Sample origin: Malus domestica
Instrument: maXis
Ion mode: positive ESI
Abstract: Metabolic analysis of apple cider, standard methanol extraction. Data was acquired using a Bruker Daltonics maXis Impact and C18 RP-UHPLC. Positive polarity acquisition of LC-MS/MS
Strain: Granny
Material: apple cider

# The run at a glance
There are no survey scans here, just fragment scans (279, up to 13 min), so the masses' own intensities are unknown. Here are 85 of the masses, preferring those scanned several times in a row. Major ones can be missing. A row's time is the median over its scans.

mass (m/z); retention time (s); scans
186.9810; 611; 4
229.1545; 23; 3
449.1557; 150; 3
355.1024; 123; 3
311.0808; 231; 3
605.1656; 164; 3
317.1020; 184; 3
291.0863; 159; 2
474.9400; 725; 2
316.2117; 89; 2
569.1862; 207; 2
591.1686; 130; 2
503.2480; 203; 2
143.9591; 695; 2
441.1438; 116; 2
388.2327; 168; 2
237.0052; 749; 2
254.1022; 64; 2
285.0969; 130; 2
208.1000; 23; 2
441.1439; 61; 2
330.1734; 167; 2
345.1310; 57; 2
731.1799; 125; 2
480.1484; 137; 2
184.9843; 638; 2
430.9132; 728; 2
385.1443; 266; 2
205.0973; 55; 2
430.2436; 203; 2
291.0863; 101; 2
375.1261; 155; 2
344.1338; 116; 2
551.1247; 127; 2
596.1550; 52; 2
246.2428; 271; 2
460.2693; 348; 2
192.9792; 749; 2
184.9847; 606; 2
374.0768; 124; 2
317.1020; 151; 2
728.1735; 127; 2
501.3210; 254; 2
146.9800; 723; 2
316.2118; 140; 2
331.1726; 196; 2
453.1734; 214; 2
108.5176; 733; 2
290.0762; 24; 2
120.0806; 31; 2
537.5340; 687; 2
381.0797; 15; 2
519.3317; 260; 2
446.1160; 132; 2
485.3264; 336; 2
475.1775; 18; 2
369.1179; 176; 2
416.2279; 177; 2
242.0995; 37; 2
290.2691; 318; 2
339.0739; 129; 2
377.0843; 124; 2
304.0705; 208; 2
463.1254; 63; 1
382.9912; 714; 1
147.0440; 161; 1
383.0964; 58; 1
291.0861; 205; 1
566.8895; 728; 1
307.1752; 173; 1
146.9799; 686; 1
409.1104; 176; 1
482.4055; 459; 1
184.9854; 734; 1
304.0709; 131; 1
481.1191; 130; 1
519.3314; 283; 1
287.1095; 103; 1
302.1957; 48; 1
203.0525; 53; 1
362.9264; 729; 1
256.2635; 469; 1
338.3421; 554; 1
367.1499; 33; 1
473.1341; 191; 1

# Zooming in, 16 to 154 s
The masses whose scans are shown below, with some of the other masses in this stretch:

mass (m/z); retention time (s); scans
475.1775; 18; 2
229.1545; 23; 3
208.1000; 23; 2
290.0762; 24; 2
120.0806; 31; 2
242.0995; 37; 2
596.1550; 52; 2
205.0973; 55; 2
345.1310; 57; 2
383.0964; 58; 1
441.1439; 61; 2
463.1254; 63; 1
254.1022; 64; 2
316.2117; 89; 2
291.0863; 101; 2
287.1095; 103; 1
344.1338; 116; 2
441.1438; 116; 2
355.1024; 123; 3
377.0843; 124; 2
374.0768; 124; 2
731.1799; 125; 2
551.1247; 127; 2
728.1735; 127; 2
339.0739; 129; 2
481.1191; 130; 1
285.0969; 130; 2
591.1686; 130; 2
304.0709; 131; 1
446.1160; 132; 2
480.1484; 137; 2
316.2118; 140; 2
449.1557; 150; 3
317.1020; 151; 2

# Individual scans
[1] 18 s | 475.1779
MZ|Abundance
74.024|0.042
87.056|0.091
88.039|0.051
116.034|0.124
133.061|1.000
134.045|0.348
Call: By mass alone: 116.034 C4H6NO3+, 88.039 C3H6NO2+, 87.056 C3H7N2O+. Ranked ion formulas (unconfirmed): C17H27N6O10+ 0.30.

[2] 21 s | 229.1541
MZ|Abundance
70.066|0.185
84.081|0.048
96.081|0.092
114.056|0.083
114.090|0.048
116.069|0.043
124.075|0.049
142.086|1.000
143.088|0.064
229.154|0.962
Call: Tentatively Tmap, CC(C(=O)N1CCCC1C(=O)[O-])[N+](C)(C)C (C11H21N2O3, [M]+). Confidence 0.68.
Peak assignments:
  229.154: precursor
  142.086: C7H12NO2+ (C4H9NO lost)
  124.075: C7H10NO+
  114.090: C6H12NO+
  96.081: C6H10N+
  84.081: C5H10N+
Ranked candidates:
  0.68 Tmap, CC(C(=O)N1CCCC1C(=O)[O-])[N+](C)(C)C as [M]+
  0.03 C[N+](C)(C)CCC(=O)N1CCCC1C(=O)O as [M]+ (in silico)
  0.29 something else

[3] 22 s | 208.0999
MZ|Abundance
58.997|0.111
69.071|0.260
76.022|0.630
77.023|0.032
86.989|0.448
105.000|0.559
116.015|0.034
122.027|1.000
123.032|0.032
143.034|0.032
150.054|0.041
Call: Likely Felinine, CC(C)(CCO)SCC(N)C(=O)O (C8H17NO3S, [M+H]+). Confidence 0.73. Class: Carboxylic acids and derivatives.
Peak assignments:
  122.027: C3H8NO2S+ (C5H10O lost)
  105.000: C3H5O2S+
  86.989: C3H3OS+
  76.022: C2H6NS+
  69.071: C5H9+
Ranked candidates for C8H17NO3S [M+H]+:
  0.73 Felinine, CC(C)(CCO)SCC(N)C(=O)O
  0.04 3-sulfanylpentan-1-ol-cysteine, CCC(CCO)SCC(N)C(=O)O
  0.04 S-(4-hydroxy-3-methylbutan-2-yl)-cysteine, CC(CO)C(C)SCC(N)C(=O)O
  0.19 something else

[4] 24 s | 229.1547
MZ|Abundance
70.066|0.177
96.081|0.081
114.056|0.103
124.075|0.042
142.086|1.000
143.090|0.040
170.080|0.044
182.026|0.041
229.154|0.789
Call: Tentatively Tmap, CC(C(=O)N1CCCC1C(=O)[O-])[N+](C)(C)C (C11H21N2O3, [M]+). Confidence 0.67.
Peak assignments:
  229.154: precursor
  170.080: C8H12NO3+ (C3H9N lost)
  142.086: C7H12NO2+ (C4H9NO lost)
  124.075: C7H10NO+
  114.056: C5H8NO2+
  96.081: C6H10N+
  70.066: C4H8N+
Ranked candidates:
  0.67 Tmap, CC(C(=O)N1CCCC1C(=O)[O-])[N+](C)(C)C as [M]+
  0.03 C[N+](C)(C)CCC(=O)N1CCCC1C(=O)O as [M]+ (in silico)
  0.30 something else

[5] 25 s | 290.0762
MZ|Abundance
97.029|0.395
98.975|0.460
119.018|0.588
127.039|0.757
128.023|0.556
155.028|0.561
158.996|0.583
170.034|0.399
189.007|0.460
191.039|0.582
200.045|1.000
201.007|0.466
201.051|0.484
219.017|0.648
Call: Probably not a sample metabolite as such: calcium adduct ion, CaC6H20NO9+. Confidence 0.55.

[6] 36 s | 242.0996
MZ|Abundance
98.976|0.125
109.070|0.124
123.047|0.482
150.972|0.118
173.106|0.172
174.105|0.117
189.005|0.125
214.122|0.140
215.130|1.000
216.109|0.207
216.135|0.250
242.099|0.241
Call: The ion is C9H17NNaO5+. Another ion of the same compound would help confirm this. Some main peaks are unassigned, so the spectrum may be mixed.

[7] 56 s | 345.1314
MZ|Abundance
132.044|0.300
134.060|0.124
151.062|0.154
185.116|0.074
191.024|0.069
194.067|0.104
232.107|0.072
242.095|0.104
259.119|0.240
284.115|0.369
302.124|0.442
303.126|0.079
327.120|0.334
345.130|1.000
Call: Precursor loses H2O to 327.120, HNCO to 302.124. By mass alone: 151.062 C6H7N4O+.

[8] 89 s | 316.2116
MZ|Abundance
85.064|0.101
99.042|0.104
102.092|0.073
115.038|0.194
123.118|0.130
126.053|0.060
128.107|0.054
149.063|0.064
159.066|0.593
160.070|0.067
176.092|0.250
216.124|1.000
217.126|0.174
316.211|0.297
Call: Tentatively COC(=O)CCC(=O)OCCN1C(C)(C)CC(O)CC1(C)C (C16H29NO5, [M+H]+). Confidence 0.63.
Peak assignments:
  316.211: precursor
  216.124: C10H18NO4+
  176.092: C7H14NO4+
  159.066: C7H11O4+
  128.107: C7H14NO+
  123.118: C9H15+
  85.064: C5H9O+
Ranked candidates for C16H29NO5 [M+H]+:
  0.63 COC(=O)CCC(=O)OCCN1C(C)(C)CC(O)CC1(C)C
  0.06 C=C(CC(=O)OC)OOCCN1C(C)(C)CC(O)CC1(C)C
  0.03 COC(=O)CCC(=O)OCCN1C(C)(C)CCC(O)C1(C)C
  0.28 something else

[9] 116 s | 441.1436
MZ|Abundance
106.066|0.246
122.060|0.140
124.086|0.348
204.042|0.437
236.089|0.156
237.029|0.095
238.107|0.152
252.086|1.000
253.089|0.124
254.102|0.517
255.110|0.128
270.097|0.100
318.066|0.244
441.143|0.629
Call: By mass alone: 122.060 C7H8NO+, 106.066 C7H8N+.

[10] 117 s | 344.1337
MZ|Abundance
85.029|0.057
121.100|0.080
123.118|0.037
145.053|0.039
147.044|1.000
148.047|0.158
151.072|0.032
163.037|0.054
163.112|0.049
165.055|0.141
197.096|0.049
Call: [M+NH4]+ of C15H18O8; a weak lead is Coumaroyl Hexoside, O=C(C=Cc1ccc(O)cc1)OC1OC(CO)C(O)C(O)C1O or something close to it. Confidence 0.55. Class: Cinnamic acids and derivatives.
Peak assignments:
  197.096: C14H13O+
  165.055: C9H9O3+
  163.112: C11H15O+
  147.044: C9H7O2+
  121.100: C9H13+
  85.029: C4H5O2+

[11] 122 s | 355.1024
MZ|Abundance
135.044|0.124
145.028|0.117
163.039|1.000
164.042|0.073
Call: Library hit: Chlorogenic Acid; C16H18O9; [M+H]+; C1(O)(C(=O)O)CC(O)C(O)C(OC(=O)C=Cc2ccc(O)c(O)c2)C1. Could also be Cryptochlorogenic acid (O=C(C=Cc1ccc(O)c(O)c1)OC1C(O)CC(O)(C(=O)O)CC1O). Belongs to Organooxygen compounds.
Peak assignments:
  163.039: C9H7O3+
  145.028: C9H5O2+
  135.044: C8H7O2+

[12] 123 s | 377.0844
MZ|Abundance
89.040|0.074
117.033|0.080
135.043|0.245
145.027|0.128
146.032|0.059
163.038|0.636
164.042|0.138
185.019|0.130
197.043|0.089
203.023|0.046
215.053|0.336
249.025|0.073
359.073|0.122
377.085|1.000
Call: Elutes with scan 11, and the two masses fit one molecule, C16H18O9, as [M+H]+ there and [M+Na]+ here. Tentatively Chlorogenic Acid, O=C(C=Cc1ccc(O)c(O)c1)OC1CC(O)(C(=O)O)CC(O)C1O (C16H18O9, [M+Na]+). Confidence 0.70. Class: Organooxygen compounds. This scan alone may not settle the call.
Peak assignments:
  377.085: precursor
  359.073: C16H16NaO8+ (H2O lost)
  215.053: C7H12NaO6+
  163.038: C9H7O3+
  145.027: C9H5O2+
  117.033: C8H5O+
Ranked candidates for C16H18O9 [M+Na]+:
  0.70 Chlorogenic Acid, O=C(C=Cc1ccc(O)c(O)c1)OC1CC(O)(C(=O)O)CC(O)C1O
  0.05 Cryptochlorogenic acid, O=C(C=Cc1ccc(O)c(O)c1)OC1C(O)CC(O)(C(=O)O)CC1O
  0.03 1-Caffeoylquinic acid, O=C(C=Cc1ccc(O)c(O)c1)OC1(C(=O)O)CC(O)C(O)C(O)C1
  0.22 something else

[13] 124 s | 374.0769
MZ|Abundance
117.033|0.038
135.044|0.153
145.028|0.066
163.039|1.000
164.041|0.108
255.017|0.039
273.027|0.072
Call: Unassigned.

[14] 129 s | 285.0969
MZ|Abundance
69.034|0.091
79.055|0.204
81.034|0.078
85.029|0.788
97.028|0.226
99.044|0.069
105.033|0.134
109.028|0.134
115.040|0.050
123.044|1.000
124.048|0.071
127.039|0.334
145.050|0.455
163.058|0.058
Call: [M+H]+ of C13H16O7; probably Benzoyl-beta-D-glucoside, O=C(OC1OC(CO)C(O)C(O)C1O)c1ccccc1 or a near isomer. Confidence 0.75. Class: Organooxygen compounds.
Peak assignments:
  145.050: C6H9O4+
  127.039: C6H7O3+
  123.044: C7H7O2+
  109.028: C6H5O2+
  105.033: C7H5O+
  99.044: C5H7O2+
  97.028: C5H5O2+
  85.029: C4H5O2+
  81.034: C5H5O+
  79.055: C6H7+
  69.034: C4H5O+

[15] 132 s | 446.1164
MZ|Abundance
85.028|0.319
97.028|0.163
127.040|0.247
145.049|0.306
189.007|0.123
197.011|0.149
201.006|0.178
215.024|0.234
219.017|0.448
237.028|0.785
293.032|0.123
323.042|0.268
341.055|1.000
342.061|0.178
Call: By mass alone: 97.028 C5H5O2+, 85.028 C4H5O2+.

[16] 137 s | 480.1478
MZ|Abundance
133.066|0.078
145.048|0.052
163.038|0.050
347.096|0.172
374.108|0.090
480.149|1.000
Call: [M+Na]+ of C20H27NO11; probably amygdalin, N#CC(OC1OC(COC2OC(CO)C(O)C(O)C2O)C(O)C(O)C1O)c1ccccc1 or a near isomer. Confidence 0.89.
Peak assignments:
  480.149: precursor
  374.108: C15H20NO10+
  347.096: C14H19O10+
  163.038: C9H7O3+
  145.048: C4H10NaO4+
Ranked candidates for C20H27NO11 [M+Na]+:
  0.47 amygdalin, N#CC(OC1OC(COC2OC(CO)C(O)C(O)C2O)C(O)C(O)C1O)c1ccccc1
  0.03 N#CC(OC1OC(CO)C(OC2OC(CO)C(O)C(O)C2O)C(O)C1O)c1ccccc1
  0.50 something else

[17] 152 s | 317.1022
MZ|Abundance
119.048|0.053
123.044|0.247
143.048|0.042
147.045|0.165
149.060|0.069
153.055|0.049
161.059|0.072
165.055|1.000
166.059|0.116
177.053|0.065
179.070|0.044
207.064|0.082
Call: Likely formula C17H16O6 ([M+H]+, ion C17H17O6+). Confidence 0.86.
Peak assignments:
  179.070: C10H11O3+
  165.055: C9H9O3+
  161.059: C10H9O2+
  153.055: C8H9O3+
  149.060: C9H9O2+
  143.048: C10H7O+
  123.044: C7H7O2+
  119.048: C8H7O+

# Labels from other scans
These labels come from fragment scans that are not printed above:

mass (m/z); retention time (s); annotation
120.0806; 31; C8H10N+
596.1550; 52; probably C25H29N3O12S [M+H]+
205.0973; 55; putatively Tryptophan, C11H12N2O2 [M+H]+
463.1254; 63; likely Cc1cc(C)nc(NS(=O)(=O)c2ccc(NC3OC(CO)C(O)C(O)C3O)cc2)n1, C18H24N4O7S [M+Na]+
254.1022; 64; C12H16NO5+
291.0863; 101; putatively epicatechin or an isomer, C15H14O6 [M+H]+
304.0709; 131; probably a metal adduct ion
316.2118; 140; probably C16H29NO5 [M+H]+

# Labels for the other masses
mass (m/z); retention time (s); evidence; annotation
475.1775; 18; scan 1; unknown
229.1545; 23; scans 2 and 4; tentatively Tmap, C11H21N2O3 [M]+
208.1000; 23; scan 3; likely Felinine, C8H17NO3S [M+H]+
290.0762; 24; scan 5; probably a calcium adduct ion
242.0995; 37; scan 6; probably C9H17NNaO5+ (the spectrum may be mixed)
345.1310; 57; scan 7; unknown
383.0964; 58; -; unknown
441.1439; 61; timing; probably [M+H]+ of the molecule that gives 463.1254 (C18H24N4O7S)
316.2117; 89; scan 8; tentatively COC(=O)CCC(=O)OCCN1C(C)(C)CC(O)CC1(C)C, C16H29NO5 [M+H]+, usually a lab contaminant
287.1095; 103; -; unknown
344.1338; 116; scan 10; tentatively Coumaroyl Hexoside or an isomer, C15H18O8 [M+NH4]+
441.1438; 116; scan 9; unknown
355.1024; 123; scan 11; putatively Chlorogenic Acid or an isomer, C16H18O9 [M+H]+
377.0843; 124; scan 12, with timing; probably [M+Na]+ of the molecule that gives 355.1024 (putatively Chlorogenic Acid or an isomer)
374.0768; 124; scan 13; unknown
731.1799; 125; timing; probably [2M+Na]+ of the molecule that gives 355.1024 (putatively Chlorogenic Acid or an isomer)
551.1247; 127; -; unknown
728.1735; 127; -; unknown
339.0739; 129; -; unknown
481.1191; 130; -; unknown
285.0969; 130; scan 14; likely Benzoyl-beta-D-glucoside or an isomer, C13H16O7 [M+H]+
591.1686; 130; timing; probably [2M+Na]+ of the molecule that gives 285.0969 (likely Benzoyl-beta-D-glucoside or an isomer)
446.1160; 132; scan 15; unknown
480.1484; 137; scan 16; likely amygdalin or an isomer, C20H27NO11 [M+Na]+
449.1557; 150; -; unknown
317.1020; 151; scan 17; probably C17H16O6 [M+H]+

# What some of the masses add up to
- At 63 s, 2 masses probably come from one molecule, likely Cc1cc(C)nc(NS(=O)(=O)c2ccc(NC3OC(CO)C(O)C(O)C3O)cc2)n1 (C18H24N4O7S): 463.1254 [M+Na]+ and 441.1439 [M+H]+.
- At 123 s, 3 masses probably come from one molecule, putatively Chlorogenic Acid or an isomer (C16H18O9): 355.1024 [M+H]+, 377.0843 [M+Na]+ and 731.1799 [2M+Na]+.
- At 130 s, 2 masses probably come from one molecule, likely Benzoyl-beta-D-glucoside or an isomer (C13H16O7): 285.0969 [M+H]+ and 591.1686 [2M+Na]+.